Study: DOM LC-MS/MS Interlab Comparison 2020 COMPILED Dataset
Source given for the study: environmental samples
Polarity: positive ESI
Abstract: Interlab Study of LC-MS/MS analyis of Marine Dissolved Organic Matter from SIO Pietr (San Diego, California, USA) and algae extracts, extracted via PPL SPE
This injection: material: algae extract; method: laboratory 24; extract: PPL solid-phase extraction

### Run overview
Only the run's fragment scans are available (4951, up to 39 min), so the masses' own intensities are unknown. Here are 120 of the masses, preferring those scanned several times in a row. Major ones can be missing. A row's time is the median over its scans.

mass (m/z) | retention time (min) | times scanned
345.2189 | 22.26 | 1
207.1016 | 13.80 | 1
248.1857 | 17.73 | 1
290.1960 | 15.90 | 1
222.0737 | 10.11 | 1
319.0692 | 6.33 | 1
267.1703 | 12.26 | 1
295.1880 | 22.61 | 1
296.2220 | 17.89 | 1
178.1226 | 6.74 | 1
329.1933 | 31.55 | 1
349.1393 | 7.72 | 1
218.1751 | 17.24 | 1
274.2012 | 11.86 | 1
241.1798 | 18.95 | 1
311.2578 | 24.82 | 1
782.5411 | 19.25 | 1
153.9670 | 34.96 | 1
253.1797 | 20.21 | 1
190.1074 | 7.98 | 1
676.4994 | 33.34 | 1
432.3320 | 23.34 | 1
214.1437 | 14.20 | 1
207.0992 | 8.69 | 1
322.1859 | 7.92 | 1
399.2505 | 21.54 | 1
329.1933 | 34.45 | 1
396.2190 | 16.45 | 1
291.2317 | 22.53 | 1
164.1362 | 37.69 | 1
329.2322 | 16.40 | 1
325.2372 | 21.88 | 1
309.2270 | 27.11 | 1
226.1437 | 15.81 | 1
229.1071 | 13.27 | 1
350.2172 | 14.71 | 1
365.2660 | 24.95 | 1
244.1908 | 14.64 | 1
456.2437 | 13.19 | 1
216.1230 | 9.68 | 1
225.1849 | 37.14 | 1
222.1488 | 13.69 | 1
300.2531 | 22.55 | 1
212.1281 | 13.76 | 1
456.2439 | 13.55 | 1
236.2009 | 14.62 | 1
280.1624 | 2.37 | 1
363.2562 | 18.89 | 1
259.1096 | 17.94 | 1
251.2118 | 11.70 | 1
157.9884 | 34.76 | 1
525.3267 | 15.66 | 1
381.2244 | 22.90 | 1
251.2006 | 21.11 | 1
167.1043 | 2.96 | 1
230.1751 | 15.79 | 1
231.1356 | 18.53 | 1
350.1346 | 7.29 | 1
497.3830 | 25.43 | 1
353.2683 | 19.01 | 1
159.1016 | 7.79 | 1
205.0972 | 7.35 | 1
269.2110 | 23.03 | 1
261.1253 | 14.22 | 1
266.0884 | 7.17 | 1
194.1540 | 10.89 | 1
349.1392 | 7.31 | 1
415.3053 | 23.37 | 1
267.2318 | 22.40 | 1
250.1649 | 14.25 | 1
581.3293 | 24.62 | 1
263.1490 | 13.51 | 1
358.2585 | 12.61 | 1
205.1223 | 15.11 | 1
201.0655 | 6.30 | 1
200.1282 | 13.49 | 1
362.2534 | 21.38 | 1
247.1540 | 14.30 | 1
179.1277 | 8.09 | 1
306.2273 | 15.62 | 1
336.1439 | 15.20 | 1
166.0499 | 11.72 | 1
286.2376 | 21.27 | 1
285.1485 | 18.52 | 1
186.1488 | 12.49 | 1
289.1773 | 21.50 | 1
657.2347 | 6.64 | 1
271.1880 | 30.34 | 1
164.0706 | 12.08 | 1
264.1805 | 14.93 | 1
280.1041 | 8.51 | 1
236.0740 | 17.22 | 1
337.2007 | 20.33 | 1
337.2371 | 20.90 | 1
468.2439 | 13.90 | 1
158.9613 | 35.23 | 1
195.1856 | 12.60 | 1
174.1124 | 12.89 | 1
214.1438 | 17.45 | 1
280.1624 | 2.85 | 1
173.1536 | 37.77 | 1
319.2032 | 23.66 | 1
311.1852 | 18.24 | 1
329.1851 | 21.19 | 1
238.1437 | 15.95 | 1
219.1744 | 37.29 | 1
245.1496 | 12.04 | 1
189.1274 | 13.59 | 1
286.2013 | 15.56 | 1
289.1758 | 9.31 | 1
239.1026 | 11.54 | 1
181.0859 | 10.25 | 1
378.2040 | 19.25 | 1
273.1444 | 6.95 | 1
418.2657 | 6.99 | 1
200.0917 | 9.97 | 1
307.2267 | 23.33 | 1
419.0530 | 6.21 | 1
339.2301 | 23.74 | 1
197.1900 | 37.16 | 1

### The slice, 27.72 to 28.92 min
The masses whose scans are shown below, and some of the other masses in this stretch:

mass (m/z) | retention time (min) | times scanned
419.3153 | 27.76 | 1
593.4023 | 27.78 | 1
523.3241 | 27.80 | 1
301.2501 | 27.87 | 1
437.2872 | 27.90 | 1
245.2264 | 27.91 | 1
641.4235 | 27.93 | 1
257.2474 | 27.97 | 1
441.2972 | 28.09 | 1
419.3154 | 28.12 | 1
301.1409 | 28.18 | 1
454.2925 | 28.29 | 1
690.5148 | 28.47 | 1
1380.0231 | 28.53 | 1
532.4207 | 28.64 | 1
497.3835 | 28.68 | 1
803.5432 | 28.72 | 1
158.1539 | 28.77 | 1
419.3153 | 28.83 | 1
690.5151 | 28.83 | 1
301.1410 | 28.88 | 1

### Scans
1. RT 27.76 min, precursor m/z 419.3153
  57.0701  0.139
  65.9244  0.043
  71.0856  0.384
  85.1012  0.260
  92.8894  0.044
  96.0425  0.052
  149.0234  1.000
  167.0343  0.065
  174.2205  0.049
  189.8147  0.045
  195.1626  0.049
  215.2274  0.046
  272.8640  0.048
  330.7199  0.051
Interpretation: Candidate ion formulas, none certain: C26H43O4+ 0.79. The first would be C26H42O4 as [M+H]+. Under C26H43O4+: assigned ions: 167.0343 C8H7O4+, 149.0234 C8H5O3+, 85.1012 C6H13+, 71.0856 C5H11+, 57.0701 C4H9+. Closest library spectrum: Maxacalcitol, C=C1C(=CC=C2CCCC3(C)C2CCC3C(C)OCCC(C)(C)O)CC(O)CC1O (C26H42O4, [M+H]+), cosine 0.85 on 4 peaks; too weak to name it.

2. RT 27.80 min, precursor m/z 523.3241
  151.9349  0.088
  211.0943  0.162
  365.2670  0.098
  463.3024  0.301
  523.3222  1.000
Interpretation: Likely formula C27H48O8 ([M+Na]+, ion C27H48NaO8+). Estimated probability 0.73.
Ranked candidates for C27H48O8 [M+Na]+:
  2,3-diacetyloxypropyl 12-acetyloxyoctadecanoate, CCCCCCC(CCCCCCCCCCC(=O)OCC(COC(C)=O)OC(C)=O)OC(C)=O: 44%
  none of these: 56%
Annotated peaks:
  523.3222 C27H48NaO8+ precursor
  463.3024 C25H44NaO6+ (loss of C2H4O2)
  365.2670 C20H38NaO4+ (loss of C7H10O4)
  211.0943 C9H16NaO4+

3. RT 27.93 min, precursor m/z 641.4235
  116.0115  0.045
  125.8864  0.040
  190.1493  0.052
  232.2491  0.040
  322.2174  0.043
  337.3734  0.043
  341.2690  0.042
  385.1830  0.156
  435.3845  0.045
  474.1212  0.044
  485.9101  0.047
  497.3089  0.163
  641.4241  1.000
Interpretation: Best ion formula, uncertain: C33H62NaO10+. Estimated probability 0.51.
Annotated peaks:
  641.4241 C33H62NaO10+ precursor
  497.3089 C25H46NaO8+ (loss of C8H16O2)
  435.3845 C28H51O3+
  385.1830 C17H30NaO8+
  341.2690 C20H37O4+

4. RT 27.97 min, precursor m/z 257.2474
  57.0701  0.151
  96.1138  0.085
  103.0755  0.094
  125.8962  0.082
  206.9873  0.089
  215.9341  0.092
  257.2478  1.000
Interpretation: Likely formula C16H32O2 ([M+H]+, ion C16H33O2+).

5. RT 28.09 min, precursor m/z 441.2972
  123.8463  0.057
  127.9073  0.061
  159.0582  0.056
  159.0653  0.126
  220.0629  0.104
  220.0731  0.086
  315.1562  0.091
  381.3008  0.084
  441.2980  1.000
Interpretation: Composition C26H42NaO4+; not identified further. This ion alone may not settle the call.

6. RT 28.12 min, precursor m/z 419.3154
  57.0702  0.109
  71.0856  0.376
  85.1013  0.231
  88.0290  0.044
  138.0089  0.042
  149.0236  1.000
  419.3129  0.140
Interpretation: Candidate ion formulas, none certain: C26H43O4+ 0.88. The first would be C26H42O4 as [M+H]+. Under C26H43O4+: assigned product ions: 149.0236 C8H5O3+, 85.1013 C6H13+, 71.0856 C5H11+, 57.0702 C4H9+. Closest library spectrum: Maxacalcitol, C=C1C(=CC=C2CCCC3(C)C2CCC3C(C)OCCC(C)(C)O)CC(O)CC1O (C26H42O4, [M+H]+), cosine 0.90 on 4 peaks; too weak to name it.

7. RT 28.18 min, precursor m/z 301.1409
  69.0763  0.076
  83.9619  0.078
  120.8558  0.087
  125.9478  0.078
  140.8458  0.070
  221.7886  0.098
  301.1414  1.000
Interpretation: Composition C16H22NaO4+; not identified further. This ion alone may not settle the call.

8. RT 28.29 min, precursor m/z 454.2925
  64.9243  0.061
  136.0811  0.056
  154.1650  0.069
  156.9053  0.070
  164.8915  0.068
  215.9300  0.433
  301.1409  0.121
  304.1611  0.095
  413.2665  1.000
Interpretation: Best ion formula, uncertain: C21H45NO7P+. Estimated probability 0.85.
Annotated peaks:
  413.2665 C19H42O7P+ (loss of C2H3N)
  301.1409 C11H26O7P+ (loss of C10H19N)

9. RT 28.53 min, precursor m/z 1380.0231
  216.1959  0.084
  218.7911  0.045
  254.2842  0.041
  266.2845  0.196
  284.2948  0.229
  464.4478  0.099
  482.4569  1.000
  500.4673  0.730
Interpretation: Likely the lipid HexCer 31:1;O4 (C37H71NO10, [2M+H]+). This ion alone may not settle the call. Estimated probability 0.71.
Annotated peaks:
  500.4673 C30H62NO4+
  482.4569 C30H60NO3+
  464.4478 C30H58NO2+
  284.2948 C18H38NO+
  266.2845 C18H36N+
  254.2842 C17H36N+
  216.1959 C12H26NO2+

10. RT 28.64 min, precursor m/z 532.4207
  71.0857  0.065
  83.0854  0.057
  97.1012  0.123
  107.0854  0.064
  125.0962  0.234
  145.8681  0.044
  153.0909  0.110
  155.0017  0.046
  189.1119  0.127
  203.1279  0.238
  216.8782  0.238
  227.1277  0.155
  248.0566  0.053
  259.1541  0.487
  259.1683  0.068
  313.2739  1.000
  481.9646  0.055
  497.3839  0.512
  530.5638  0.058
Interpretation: Likely formula C29H54O7 ([M+NH4]+, ion C29H58NO7+). Estimated probability 0.97.
Ranked candidates for C29H54O7 [M+NH4]+:
  CCCCCCCCCCCCCCCC(=O)OCC(CO)OC(=O)CCCCCCCC(=O)OC (in silico): 5%
  CCCCCCCCCCCCCCCC(=O)OC(CO)COC(=O)CCCCCCCC(=O)OC (in silico): 5%
  none of these: 90%
Annotated peaks:
  497.3839 C29H53O6+ (loss of H2O + NH3)
  313.2739 C19H37O3+
  259.1541 C13H23O5+
  227.1277 C12H19O4+
  203.1279 C10H19O4+
  189.1119 C9H17O4+
  153.0909 C9H13O2+
  125.0962 C8H13O+
  107.0854 C8H11+
  97.1012 C7H13+
  83.0854 C6H11+
  71.0857 C5H11+

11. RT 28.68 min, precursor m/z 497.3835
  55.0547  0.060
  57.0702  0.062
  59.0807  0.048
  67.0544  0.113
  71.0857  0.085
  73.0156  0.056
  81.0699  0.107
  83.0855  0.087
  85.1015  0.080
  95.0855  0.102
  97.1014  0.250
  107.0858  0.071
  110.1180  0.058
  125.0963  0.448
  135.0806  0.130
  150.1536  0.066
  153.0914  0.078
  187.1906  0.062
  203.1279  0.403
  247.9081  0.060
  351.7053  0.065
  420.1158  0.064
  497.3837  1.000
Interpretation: Elutes with scan 10, and together they fit one molecule, C29H54O7, as [M+NH4]+ there and [M+H-H2O]+ here. That would make the ion C29H53O6+.
Annotated peaks:
  497.3837 C29H53O6+ precursor
  203.1279 C10H19O4+
  153.0914 C9H13O2+
  135.0806 C9H11O+
  125.0963 C8H13O+
  107.0858 C8H11+
  97.1014 C7H13+
  95.0855 C7H11+
  85.1015 C6H13+
  83.0855 C6H11+
  81.0699 C6H9+
  71.0857 C5H11+
  67.0544 C5H7+
  57.0702 C4H9+
  55.0547 C4H7+

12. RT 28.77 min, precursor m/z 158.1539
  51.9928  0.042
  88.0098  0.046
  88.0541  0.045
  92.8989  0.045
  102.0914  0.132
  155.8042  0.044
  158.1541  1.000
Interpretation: Likely formula C9H19NO ([M+H]+, ion C9H20NO+).

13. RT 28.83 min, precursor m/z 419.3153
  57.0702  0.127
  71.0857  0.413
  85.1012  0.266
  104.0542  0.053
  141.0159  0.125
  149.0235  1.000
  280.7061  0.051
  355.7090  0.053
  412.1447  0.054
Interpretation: Candidate ion formulas, none certain: C26H43O4+ 0.80. Under C26H43O4+: assigned product ions: 149.0235 C8H5O3+, 85.1012 C6H13+, 71.0857 C5H11+, 57.0702 C4H9+. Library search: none.

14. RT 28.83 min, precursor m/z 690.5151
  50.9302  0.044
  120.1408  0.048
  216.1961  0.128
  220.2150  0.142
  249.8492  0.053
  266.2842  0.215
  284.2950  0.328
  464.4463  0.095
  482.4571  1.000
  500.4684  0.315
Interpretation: Likely the lipid HexCer 31:1;O4 (C37H71NO10, [M+H]+). Estimated probability 0.78.
Annotated peaks:
  500.4684 C30H62NO4+ (loss of C7H10O6)
  482.4571 C30H60NO3+
  464.4463 C30H58NO2+
  284.2950 C18H38NO+
  266.2842 C18H36N+
  216.1961 C12H26NO2+

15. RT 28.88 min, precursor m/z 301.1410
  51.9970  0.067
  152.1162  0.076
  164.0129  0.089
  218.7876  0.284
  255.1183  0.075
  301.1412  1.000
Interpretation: Composition C16H22NaO4+; not identified further. This ion alone may not settle the call.

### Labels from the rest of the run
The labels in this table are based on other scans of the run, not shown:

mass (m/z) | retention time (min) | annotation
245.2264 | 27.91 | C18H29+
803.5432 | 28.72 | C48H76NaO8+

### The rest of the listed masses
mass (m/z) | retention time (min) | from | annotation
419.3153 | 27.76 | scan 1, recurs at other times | no label (perhaps background, or a peak's tail)
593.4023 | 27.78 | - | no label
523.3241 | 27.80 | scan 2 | probably C27H48O8 [M+Na]+
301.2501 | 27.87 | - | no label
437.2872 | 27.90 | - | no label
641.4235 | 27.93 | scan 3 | tentatively C33H62NaO10+
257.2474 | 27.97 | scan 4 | probably C16H32O2 [M+H]+
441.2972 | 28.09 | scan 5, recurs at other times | probably C26H42NaO4+ (perhaps background, or a peak's tail)
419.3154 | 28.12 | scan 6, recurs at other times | no label (perhaps background, or a peak's tail)
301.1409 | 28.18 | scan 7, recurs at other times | probably C16H22NaO4+ (perhaps background, or a peak's tail)
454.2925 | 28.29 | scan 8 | tentatively C21H45NO7P+
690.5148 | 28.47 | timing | probably [M+H]+ of the molecule that gives 1380.0231 (likely HexCer 31:1;O4)
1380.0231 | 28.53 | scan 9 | likely HexCer 31:1;O4, C37H71NO10 [2M+H]+
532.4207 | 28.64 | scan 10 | probably C29H54O7 [M+NH4]+
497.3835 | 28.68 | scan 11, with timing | probably [M+H-H2O]+ of the molecule that gives 532.4207 (C29H54O7)
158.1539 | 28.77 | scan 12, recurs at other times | probably C9H19NO [M+H]+ (perhaps background, or a peak's tail)
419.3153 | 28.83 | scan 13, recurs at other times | no label (perhaps background, or a peak's tail)
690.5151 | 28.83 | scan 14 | likely HexCer 31:1;O4, C37H71NO10 [M+H]+
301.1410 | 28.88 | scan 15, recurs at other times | probably C16H22NaO4+ (perhaps background, or a peak's tail)

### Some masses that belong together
- At 28.53 min, 2 masses probably come from one molecule, likely HexCer 31:1;O4 (C37H71NO10): 1380.0231 [2M+H]+ and 690.5148 [M+H]+.
- At 28.64 min, 2 masses probably come from one molecule, C29H54O7: 532.4207 [M+NH4]+ and 497.3835 [M+H-H2O]+.